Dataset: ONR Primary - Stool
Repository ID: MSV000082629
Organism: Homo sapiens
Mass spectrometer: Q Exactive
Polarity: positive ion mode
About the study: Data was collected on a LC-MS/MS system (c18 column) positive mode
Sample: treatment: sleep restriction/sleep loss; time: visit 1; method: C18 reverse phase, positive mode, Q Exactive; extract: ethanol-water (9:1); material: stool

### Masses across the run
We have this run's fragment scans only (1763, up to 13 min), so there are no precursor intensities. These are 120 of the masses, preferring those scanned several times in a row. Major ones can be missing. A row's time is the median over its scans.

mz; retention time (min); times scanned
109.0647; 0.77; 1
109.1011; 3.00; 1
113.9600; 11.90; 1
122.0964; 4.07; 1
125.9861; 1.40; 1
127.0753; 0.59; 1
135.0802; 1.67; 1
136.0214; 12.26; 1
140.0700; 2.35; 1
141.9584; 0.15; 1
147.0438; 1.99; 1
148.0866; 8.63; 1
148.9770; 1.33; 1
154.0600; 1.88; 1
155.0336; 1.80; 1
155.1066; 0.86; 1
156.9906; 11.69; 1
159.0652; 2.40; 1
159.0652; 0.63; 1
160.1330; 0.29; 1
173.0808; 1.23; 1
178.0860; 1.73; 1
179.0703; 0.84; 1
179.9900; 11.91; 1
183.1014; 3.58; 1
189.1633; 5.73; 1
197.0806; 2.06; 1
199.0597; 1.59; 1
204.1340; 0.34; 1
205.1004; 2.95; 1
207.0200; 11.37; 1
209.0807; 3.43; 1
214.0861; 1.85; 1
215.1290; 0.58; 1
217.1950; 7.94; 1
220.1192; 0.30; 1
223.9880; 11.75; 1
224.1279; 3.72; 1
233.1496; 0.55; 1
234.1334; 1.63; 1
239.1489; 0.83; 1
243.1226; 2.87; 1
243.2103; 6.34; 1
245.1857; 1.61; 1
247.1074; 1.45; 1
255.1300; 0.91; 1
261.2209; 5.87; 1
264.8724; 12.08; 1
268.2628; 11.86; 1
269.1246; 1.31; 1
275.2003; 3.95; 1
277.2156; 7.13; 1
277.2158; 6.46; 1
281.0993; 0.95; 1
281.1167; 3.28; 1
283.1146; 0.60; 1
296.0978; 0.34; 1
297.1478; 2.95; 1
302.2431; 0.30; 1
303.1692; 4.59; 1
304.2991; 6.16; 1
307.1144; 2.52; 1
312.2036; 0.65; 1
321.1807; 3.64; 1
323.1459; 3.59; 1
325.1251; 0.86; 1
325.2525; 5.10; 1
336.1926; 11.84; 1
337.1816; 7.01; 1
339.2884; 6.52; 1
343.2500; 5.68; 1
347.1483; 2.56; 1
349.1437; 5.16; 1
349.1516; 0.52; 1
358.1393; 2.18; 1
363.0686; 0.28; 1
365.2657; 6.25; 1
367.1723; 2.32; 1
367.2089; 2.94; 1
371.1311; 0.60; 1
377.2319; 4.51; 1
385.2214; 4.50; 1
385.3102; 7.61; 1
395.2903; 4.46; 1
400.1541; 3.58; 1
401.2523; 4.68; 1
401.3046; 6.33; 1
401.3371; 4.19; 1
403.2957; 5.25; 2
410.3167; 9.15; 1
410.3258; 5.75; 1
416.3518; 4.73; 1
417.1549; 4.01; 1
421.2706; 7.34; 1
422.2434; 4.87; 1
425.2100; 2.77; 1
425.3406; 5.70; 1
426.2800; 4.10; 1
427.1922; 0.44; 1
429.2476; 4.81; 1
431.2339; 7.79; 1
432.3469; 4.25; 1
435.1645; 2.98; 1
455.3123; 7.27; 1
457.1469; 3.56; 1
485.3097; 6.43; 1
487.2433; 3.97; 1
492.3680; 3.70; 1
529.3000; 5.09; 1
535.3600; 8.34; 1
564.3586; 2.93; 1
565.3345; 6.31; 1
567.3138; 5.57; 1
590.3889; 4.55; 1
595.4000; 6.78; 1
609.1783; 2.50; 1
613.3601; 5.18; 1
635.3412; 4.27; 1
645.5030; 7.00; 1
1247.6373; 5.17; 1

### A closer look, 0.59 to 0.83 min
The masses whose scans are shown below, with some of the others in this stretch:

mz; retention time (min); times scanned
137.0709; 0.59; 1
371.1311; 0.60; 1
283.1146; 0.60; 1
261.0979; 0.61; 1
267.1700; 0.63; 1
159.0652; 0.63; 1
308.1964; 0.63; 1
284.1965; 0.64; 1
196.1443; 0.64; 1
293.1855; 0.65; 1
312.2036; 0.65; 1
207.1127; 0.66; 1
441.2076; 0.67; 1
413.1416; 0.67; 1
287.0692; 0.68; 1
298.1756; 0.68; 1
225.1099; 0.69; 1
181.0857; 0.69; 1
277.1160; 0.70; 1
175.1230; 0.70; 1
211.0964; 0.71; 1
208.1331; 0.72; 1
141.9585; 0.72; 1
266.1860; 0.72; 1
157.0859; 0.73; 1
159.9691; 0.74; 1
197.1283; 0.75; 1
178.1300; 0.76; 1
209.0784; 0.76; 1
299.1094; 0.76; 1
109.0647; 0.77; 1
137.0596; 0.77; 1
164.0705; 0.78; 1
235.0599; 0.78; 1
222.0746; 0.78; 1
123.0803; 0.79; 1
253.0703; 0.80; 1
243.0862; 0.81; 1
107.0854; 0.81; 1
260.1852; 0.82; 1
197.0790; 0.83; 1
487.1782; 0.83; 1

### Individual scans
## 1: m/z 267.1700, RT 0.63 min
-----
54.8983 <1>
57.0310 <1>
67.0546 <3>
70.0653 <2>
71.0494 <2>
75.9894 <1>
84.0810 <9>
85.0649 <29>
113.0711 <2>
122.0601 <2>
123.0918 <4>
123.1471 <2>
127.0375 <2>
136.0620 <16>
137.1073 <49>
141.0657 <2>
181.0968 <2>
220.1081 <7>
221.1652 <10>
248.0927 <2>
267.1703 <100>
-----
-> The ion is C14H23N2O3+. Estimated probability 0.99.
Peak formulas, by exact mass: 267.1703 = precursor; 221.1652 = C13H21N2O+ loss of CH2O2; 137.1073 = C8H13N2+; 123.0918 = C7H11N2+; 122.0601 = C7H8NO+; 85.0649 = C5H9O+; 84.0810 = C5H10N+; 71.0494 = C4H7O+; 67.0546 = C5H7+

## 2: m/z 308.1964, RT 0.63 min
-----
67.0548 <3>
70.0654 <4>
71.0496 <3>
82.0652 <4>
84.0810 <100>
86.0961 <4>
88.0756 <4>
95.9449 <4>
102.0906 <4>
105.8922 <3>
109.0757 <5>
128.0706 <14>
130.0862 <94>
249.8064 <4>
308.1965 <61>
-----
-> Tentative composition C16H26N3O3+. Estimated probability 0.82. Class: Carboxylic acids and derivatives.
Peak formulas, by exact mass: 308.1965 = precursor; 130.0862 = C6H12NO2+; 128.0706 = C6H10NO2+; 109.0757 = C6H9N2+; 84.0810 = C5H10N+; 82.0652 = C5H8N+; 70.0654 = C4H8N+

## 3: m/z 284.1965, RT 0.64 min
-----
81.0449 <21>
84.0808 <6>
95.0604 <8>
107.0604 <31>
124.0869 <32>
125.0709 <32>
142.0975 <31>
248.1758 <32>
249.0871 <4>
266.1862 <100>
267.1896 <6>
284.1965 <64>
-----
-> Ion C14H26N3O3+, likely [M+H]+ of C14H25N3O3; structure open. Estimated probability 0.99.
Chance of each structure for C14H25N3O3 [M+H]+: 0.07 CCCCCC(O)CC(=O)NC(CO)Cc1cnc[nH]1 (in silico); 0.03 CCC(O)CCCCC(=O)NC(CO)Cc1cnc[nH]1 (in silico); 0.03 O=C(CCCCCCCO)NC(CO)Cc1cnc[nH]1 (in silico); 0.87 something else
Peak formulas, by exact mass: 284.1965 = precursor; 266.1862 = C14H24N3O2+ loss of H2O; 248.1758 = C14H22N3O+ loss of 2 H2O; 142.0975 = C6H12N3O+; 125.0709 = C6H9N2O+; 124.0869 = C6H10N3+; 107.0604 = C6H7N2+; 95.0604 = C5H7N2+; 84.0808 = C5H10N+; 81.0449 = C4H5N2+

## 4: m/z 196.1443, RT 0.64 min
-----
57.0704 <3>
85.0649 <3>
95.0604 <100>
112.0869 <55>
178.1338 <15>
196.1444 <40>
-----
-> Ion C10H18N3O+, likely [M+H]+ of C10H17N3O; structure open. Estimated probability 1.00.
Peak formulas, by exact mass: 196.1444 = precursor; 178.1338 = C10H16N3+ loss of H2O; 112.0869 = C5H10N3+ loss of C5H8O; 95.0604 = C5H7N2+

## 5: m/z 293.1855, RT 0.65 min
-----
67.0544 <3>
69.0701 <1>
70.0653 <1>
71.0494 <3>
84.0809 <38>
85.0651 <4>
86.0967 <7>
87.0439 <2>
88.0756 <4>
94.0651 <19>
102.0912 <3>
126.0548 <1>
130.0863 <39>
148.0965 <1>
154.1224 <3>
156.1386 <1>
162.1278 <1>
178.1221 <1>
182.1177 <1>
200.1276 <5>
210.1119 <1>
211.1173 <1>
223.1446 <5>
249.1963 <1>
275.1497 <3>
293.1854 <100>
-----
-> The ion is C16H25N2O3+. Estimated probability 0.99. Class: Carboxylic acids and derivatives.
Peak formulas, by exact mass: 293.1854 = precursor; 223.1446 = C12H19N2O2+ loss of C4H6O; 200.1276 = C10H18NO3+ loss of C6H7N; 154.1224 = C9H16NO+; 130.0863 = C6H12NO2+; 102.0912 = C5H12NO+; 94.0651 = C6H8N+; 88.0756 = C4H10NO+; 87.0439 = C4H7O2+; 86.0967 = C5H12N+; 85.0651 = C5H9O+; 84.0809 = C5H10N+; 71.0494 = C4H7O+; 67.0544 = C5H7+

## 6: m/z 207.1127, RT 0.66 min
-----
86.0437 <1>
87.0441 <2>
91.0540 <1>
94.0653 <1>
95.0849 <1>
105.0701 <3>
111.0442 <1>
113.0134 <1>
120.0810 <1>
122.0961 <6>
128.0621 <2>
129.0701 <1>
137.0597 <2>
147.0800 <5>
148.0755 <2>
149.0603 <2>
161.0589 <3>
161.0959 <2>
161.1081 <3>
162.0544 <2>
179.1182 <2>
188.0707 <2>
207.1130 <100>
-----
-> The ion is C11H15N2O2+. Estimated probability 0.94.
Peak formulas, by exact mass: 207.1130 = precursor; 179.1182 = C10H15N2O+ loss of CO; 162.0544 = C9H8NO2+ loss of C2H7N; 161.1081 = C10H13N2+ loss of CH2O2; 161.0589 = C10H9O2+ loss of CH6N2; 149.0603 = C9H9O2+ loss of C2H6N2; 148.0755 = C9H10NO+ loss of C2H5NO; 147.0800 = C10H11O+ loss of CH4N2O; 137.0597 = C8H9O2+ loss of C3H6N2; 129.0701 = C10H9+ loss of CH6N2O2; 128.0621 = C10H8+•; 122.0961 = C8H12N+ loss of C3H3NO2; 120.0810 = C8H10N+ loss of C3H5NO2; 111.0442 = C6H7O2+ loss of C5H8N2; 105.0701 = C8H9+; 95.0849 = C7H11+; 94.0653 = C6H8N+; 91.0540 = C7H7+; 87.0441 = C4H7O2+

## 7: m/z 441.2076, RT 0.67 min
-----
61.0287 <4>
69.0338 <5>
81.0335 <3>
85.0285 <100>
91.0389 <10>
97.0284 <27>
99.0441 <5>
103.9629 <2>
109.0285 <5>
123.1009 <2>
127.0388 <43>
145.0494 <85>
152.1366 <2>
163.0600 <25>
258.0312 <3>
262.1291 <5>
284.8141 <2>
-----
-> Ion C17H33N2O11+, likely [M+NH4]+ of C17H29NO11; structure open. Estimated probability 0.99. Class: Organooxygen compounds.
Chance of each structure for C17H29NO11 [M+NH4]+: 0.15 Neolinustatin, CCC(C)(C#N)OC1OC(COC2OC(CO)C(O)C(O)C2O)C(O)C(O)C1O; 0.85 something else
Peak formulas, by exact mass: 262.1291 = C11H20NO6+; 163.0600 = C6H11O5+; 145.0494 = C6H9O4+; 127.0388 = C6H7O3+; 109.0285 = C6H5O2+; 99.0441 = C5H7O2+; 97.0284 = C5H5O2+; 91.0389 = C3H7O3+; 85.0285 = C4H5O2+; 69.0338 = C4H5O+

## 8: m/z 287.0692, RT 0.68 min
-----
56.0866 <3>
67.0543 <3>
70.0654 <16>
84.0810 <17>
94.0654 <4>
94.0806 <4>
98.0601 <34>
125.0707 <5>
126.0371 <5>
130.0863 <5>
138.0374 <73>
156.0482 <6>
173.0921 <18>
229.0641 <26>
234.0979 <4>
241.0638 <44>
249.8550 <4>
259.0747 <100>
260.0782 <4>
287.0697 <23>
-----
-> Ion C11H15N2O5S+, likely [M+H]+ of C11H14N2O5S; structure open. Estimated probability 0.73.
Peak formulas, by exact mass: 287.0697 = precursor; 259.0747 = C10H15N2O4S+ loss of CO; 241.0638 = C10H13N2O3S+ loss of CH2O2; 229.0641 = C9H13N2O3S+ loss of C2H2O2; 173.0921 = C7H13N2O3+; 156.0482 = C7H10NOS+; 138.0374 = C7H8NS+; 130.0863 = C6H12NO2+; 126.0371 = C6H8NS+; 125.0707 = C6H9N2O+; 98.0601 = C5H8NO+; 94.0654 = C6H8N+; 84.0810 = C5H10N+; 70.0654 = C4H8N+

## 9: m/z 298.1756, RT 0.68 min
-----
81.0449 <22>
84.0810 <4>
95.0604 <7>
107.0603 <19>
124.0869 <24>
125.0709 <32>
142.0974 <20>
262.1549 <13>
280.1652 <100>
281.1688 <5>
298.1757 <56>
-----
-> Ion C14H24N3O4+, likely [M+H]+ of C14H23N3O4; structure open. Estimated probability 0.85.
Chance of each structure for C14H23N3O4 [M+H]+: 0.17 O=C(O)CCCCCCC(=O)NC(CO)Cc1cnc[nH]1 (in silico); 0.83 something else
Peak formulas, by exact mass: 298.1757 = precursor; 280.1652 = C14H22N3O3+ loss of H2O; 262.1549 = C14H20N3O2+ loss of 2 H2O; 142.0974 = C6H12N3O+; 125.0709 = C6H9N2O+; 124.0869 = C6H10N3+; 107.0603 = C6H7N2+; 95.0604 = C5H7N2+; 84.0810 = C5H10N+; 81.0449 = C4H5N2+

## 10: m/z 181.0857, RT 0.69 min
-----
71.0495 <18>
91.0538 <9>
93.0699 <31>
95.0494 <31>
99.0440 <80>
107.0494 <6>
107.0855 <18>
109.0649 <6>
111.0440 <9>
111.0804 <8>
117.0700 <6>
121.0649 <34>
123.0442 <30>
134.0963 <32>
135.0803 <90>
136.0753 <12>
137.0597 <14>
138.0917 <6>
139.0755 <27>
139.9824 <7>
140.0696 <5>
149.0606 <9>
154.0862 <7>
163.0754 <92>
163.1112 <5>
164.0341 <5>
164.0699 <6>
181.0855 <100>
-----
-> The ion is C10H13O3+. Estimated probability 1.00.
Peak formulas, by exact mass: 181.0855 = precursor; 163.0754 = C10H11O2+ loss of H2O; 149.0606 = C9H9O2+ loss of CH4O; 139.0755 = C8H11O2+ loss of C2H2O; 137.0597 = C8H9O2+ loss of C2H4O; 135.0803 = C9H11O+ loss of CH2O2; 123.0442 = C7H7O2+ loss of C3H6O; 121.0649 = C8H9O+ loss of C2H4O2; 117.0700 = C9H9+ loss of CH2O2 + H2O; 111.0804 = C7H11O+ loss of C3H2O2; 111.0440 = C6H7O2+ loss of C4H6O; 109.0649 = C7H9O+ loss of C3H4O2; 107.0855 = C8H11+ loss of C2H2O3; 107.0494 = C7H7O+ loss of C3H6O2; 99.0440 = C5H7O2+ loss of C5H6O; 95.0494 = C6H7O+ loss of C4H6O2; 93.0699 = C7H9+ loss of C3H4O3; 91.0538 = C7H7+ loss of C3H6O3; 71.0495 = C4H7O+

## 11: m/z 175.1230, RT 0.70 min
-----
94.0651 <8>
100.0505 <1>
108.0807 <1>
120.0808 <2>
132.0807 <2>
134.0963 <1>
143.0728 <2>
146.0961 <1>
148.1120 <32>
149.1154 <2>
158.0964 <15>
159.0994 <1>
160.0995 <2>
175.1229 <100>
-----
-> Ion C11H15N2+, likely [M+H]+ of C11H14N2; structure open. Estimated probability 0.88.
Peak formulas, by exact mass: 175.1229 = precursor; 158.0964 = C11H12N+ loss of NH3; 148.1120 = C10H14N+ loss of HCN; 134.0963 = C9H12N+ loss of C2H3N; 132.0807 = C9H10N+ loss of C2H5N; 120.0808 = C8H10N+ loss of C3H5N; 94.0651 = C6H8N+ loss of C5H7N

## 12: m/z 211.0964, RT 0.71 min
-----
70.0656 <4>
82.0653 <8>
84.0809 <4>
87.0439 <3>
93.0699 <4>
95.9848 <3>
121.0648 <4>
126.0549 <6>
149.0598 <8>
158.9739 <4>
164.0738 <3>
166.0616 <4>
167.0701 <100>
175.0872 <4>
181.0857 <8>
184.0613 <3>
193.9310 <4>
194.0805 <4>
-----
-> The ion is C11H15O4+. Estimated probability 1.00.
Peak formulas, by exact mass: 181.0857 = C10H13O3+ loss of CH2O; 167.0701 = C9H11O3+ loss of C2H4O; 149.0598 = C9H9O2+ loss of C2H6O2

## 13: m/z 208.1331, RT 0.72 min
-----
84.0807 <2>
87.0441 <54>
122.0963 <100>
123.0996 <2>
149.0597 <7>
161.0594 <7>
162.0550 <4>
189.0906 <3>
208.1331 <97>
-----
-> The ion is C12H18NO2+. Estimated probability 0.99.
Chance of each structure for C12H18NO2 [M]+: 0.24 4-(2,4,6-trimethylpyridin-1-ium-1-yl)butanoic acid, Cc1cc(C)[n+](CCCC(=O)O)c(C)c1; 0.76 something else
Peak formulas, by exact mass: 208.1331 = precursor; 149.0597 = C9H9O2+ loss of C3H9N; 122.0963 = C8H12N+ loss of C4H6O2; 87.0441 = C4H7O2+

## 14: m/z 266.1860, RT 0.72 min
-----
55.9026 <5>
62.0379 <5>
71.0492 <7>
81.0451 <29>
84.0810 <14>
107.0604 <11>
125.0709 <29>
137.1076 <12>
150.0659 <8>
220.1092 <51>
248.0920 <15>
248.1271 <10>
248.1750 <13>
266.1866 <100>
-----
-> Tentative composition C14H24N3O2+. This scan alone may not settle the call. Estimated probability 0.78.
Peak formulas, by exact mass: 266.1866 = precursor; 248.1750 = C14H22N3O+ loss of H2O; 150.0659 = C7H8N3O+; 137.1076 = C8H13N2+; 125.0709 = C6H9N2O+; 107.0604 = C6H7N2+; 84.0810 = C5H10N+; 81.0451 = C4H5N2+; 71.0492 = C4H7O+

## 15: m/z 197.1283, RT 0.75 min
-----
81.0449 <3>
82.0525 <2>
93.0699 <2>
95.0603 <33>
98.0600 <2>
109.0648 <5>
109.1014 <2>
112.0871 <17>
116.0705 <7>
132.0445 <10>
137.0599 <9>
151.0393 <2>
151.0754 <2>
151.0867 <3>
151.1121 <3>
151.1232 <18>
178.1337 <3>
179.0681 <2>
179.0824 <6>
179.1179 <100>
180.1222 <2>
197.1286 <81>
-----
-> The ion is C10H17N2O2+. Estimated probability 1.00.
Peak formulas, by exact mass: 197.1286 = precursor; 179.1179 = C10H15N2O+ loss of H2O; 151.1232 = C9H15N2+ loss of CH2O2; 137.0599 = C8H9O2+ loss of C2H8N2; 116.0705 = C5H10NO2+ loss of C5H7N; 109.0648 = C7H9O+ loss of C3H8N2O; 95.0603 = C5H7N2+

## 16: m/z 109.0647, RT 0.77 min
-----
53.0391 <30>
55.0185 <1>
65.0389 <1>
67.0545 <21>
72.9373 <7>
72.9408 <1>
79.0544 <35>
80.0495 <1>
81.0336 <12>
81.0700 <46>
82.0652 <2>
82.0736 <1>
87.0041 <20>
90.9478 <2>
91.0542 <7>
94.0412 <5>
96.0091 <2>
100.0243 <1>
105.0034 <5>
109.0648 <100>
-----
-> The ion is C7H9O+. Estimated probability 1.00.
Peak formulas, by exact mass: 109.0648 = precursor; 94.0412 = C6H6O+•; 91.0542 = C7H7+ loss of H2O; 81.0700 = C6H9+ loss of CO; 81.0336 = C5H5O+ loss of C2H4; 79.0544 = C6H7+ loss of CH2O; 67.0545 = C5H7+ loss of C2H2O; 53.0391 = C4H5+ loss of C3H4O

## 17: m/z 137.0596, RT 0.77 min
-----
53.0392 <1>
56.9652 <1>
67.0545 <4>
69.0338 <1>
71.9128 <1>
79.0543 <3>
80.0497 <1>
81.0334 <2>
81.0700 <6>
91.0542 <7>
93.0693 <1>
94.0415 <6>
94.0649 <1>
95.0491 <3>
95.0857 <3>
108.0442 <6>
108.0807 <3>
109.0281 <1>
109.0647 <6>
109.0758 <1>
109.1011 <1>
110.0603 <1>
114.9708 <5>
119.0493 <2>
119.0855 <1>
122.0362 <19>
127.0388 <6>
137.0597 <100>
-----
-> The ion is C8H9O2+. Estimated probability 1.00.
Peak formulas, by exact mass: 137.0597 = precursor; 122.0362 = C7H6O2+•; 119.0493 = C8H7O+ loss of H2O; 109.0647 = C7H9O+ loss of CO; 109.0281 = C6H5O2+ loss of C2H4; 95.0491 = C6H7O+ loss of C2H2O; 94.0415 = C6H6O+•; 93.0693 = C7H9+ loss of CO2; 91.0542 = C7H7+ loss of CH2O2; 81.0700 = C6H9+ loss of C2O2; 81.0334 = C5H5O+ loss of C3H4O; 79.0543 = C6H7+ loss of C2H2O2; 69.0338 = C4H5O+ loss of C4H4O; 67.0545 = C5H7+ loss of C3H2O2; 53.0392 = C4H5+ loss of C4H4O2

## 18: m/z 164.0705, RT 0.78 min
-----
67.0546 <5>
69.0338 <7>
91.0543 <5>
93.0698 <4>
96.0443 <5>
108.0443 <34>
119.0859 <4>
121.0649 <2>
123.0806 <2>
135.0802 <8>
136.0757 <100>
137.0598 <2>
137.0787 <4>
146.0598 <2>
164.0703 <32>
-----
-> The ion is C9H10NO2+. Estimated probability 0.99.
Chance of each structure for C9H11NO3 [M+H-H2O]+: 0.18 4-(2-methylidene-5-oxopyrrol-1-yl)butanoic acid, C=C1C=CC(=O)N1CCCC(=O)O; 0.04 4-(2-Formyl-1H-pyrrol-1-yl)butanoic acid, O=Cc1cccn1CCCC(=O)O; 0.78 something else
Peak formulas, by exact mass: 164.0703 = precursor; 136.0757 = C8H10NO+ loss of CO; 108.0443 = C6H6NO+ loss of C3H4O; 96.0443 = C5H6NO+ loss of C4H4O; 93.0698 = C7H9+ loss of C2HNO2; 91.0543 = C7H7+ loss of C2H3NO2; 69.0338 = C4H5O+ loss of C5H5NO; 67.0546 = C5H7+ loss of C4H3NO2

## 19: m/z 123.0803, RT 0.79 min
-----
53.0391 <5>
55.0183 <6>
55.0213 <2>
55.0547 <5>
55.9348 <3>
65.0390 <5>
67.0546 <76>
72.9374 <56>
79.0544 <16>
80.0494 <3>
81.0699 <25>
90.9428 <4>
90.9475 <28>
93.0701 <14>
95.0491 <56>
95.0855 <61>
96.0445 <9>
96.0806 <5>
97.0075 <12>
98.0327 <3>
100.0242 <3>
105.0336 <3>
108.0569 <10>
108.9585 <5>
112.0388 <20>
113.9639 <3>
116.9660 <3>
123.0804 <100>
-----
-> The ion is C8H11O+. Estimated probability 1.00.
Peak formulas, by exact mass: 123.0804 = precursor; 108.0569 = C7H8O+•; 95.0855 = C7H11+ loss of CO; 95.0491 = C6H7O+ loss of C2H4; 93.0701 = C7H9+ loss of CH2O; 81.0699 = C6H9+ loss of C2H2O; 79.0544 = C6H7+ loss of C2H4O; 67.0546 = C5H7+ loss of C3H4O; 65.0390 = C5H5+ loss of C3H6O; 55.0547 = C4H7+ loss of C4H4O; 55.0183 = C3H3O+ loss of C5H8; 53.0391 = C4H5+ loss of C4H6O

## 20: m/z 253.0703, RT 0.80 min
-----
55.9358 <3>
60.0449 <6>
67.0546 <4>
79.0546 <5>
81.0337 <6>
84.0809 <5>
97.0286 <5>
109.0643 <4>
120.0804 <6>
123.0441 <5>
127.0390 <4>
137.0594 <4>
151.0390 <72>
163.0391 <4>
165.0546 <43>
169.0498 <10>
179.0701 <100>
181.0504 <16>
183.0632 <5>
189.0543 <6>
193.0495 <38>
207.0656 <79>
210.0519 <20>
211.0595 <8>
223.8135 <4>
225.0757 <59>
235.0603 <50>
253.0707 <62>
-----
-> Ion C12H13O6+, likely [M+H]+ of C12H12O6; structure open. Estimated probability 0.82.
Peak formulas, by exact mass: 253.0707 = precursor; 235.0603 = C12H11O5+ loss of H2O; 225.0757 = C11H13O5+ loss of CO; 211.0595 = C10H11O5+ loss of C2H2O; 210.0519 = C10H10O5+•; 207.0656 = C11H11O4+ loss of CH2O2; 193.0495 = C10H9O4+ loss of C2H4O2; 189.0543 = C11H9O3+ loss of CH2O2 + H2O; 181.0504 = C9H9O4+ loss of C3H4O2; 179.0701 = C10H11O3+ loss of C2H2O3; 169.0498 = C8H9O4+ loss of C4H4O2; 165.0546 = C9H9O3+ loss of C3H4O3; 163.0391 = C9H7O3+ loss of C3H6O3; 151.0390 = C8H7O3+; 137.0594 = C8H9O2+; 127.0390 = C6H7O3+; 123.0441 = C7H7O2+; 97.0286 = C5H5O2+; 81.0337 = C5H5O+; 79.0546 = C6H7+; 67.0546 = C5H7+

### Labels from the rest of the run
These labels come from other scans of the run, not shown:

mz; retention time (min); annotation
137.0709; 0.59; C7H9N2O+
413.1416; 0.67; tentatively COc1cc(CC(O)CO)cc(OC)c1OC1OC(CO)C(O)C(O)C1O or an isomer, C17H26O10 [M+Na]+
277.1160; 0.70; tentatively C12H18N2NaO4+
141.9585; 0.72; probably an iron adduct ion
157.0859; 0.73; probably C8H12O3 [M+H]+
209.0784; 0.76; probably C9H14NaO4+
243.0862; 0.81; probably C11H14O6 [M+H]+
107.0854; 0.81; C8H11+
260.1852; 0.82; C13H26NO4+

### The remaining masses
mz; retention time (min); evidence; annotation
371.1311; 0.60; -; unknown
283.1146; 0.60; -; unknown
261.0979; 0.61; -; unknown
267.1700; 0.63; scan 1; C14H23N2O3+
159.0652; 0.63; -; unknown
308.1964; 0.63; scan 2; tentatively C16H26N3O3+
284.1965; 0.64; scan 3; probably C14H25N3O3 [M+H]+
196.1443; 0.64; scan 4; probably C10H17N3O [M+H]+
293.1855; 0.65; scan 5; C16H25N2O3+
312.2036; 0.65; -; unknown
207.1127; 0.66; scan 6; C11H15N2O2+
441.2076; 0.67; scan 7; probably C17H29NO11 [M+NH4]+
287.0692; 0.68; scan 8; probably C11H14N2O5S [M+H]+
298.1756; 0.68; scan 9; probably C14H23N3O4 [M+H]+
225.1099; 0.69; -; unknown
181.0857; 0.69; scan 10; C10H13O3+
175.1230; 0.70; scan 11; probably C11H14N2 [M+H]+
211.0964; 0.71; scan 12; C11H15O4+
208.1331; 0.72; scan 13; C12H18NO2+
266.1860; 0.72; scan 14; tentatively C14H24N3O2+
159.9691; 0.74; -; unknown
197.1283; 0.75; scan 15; C10H17N2O2+
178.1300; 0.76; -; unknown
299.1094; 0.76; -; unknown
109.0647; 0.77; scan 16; C7H9O+
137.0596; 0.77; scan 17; C8H9O2+
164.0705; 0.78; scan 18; C9H10NO2+
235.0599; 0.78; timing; probably [M+H-H2O]+ of the molecule that gives 253.0703 (C12H12O6)
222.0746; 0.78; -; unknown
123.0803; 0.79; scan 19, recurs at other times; C8H11O+ (perhaps background, or a peak's tail)
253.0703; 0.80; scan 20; probably C12H12O6 [M+H]+
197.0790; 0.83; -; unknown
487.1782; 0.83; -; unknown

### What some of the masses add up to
- At 0.80 min, 2 masses probably come from one molecule, C12H12O6: 253.0703 [M+H]+ and 235.0599 [M+H-H2O]+.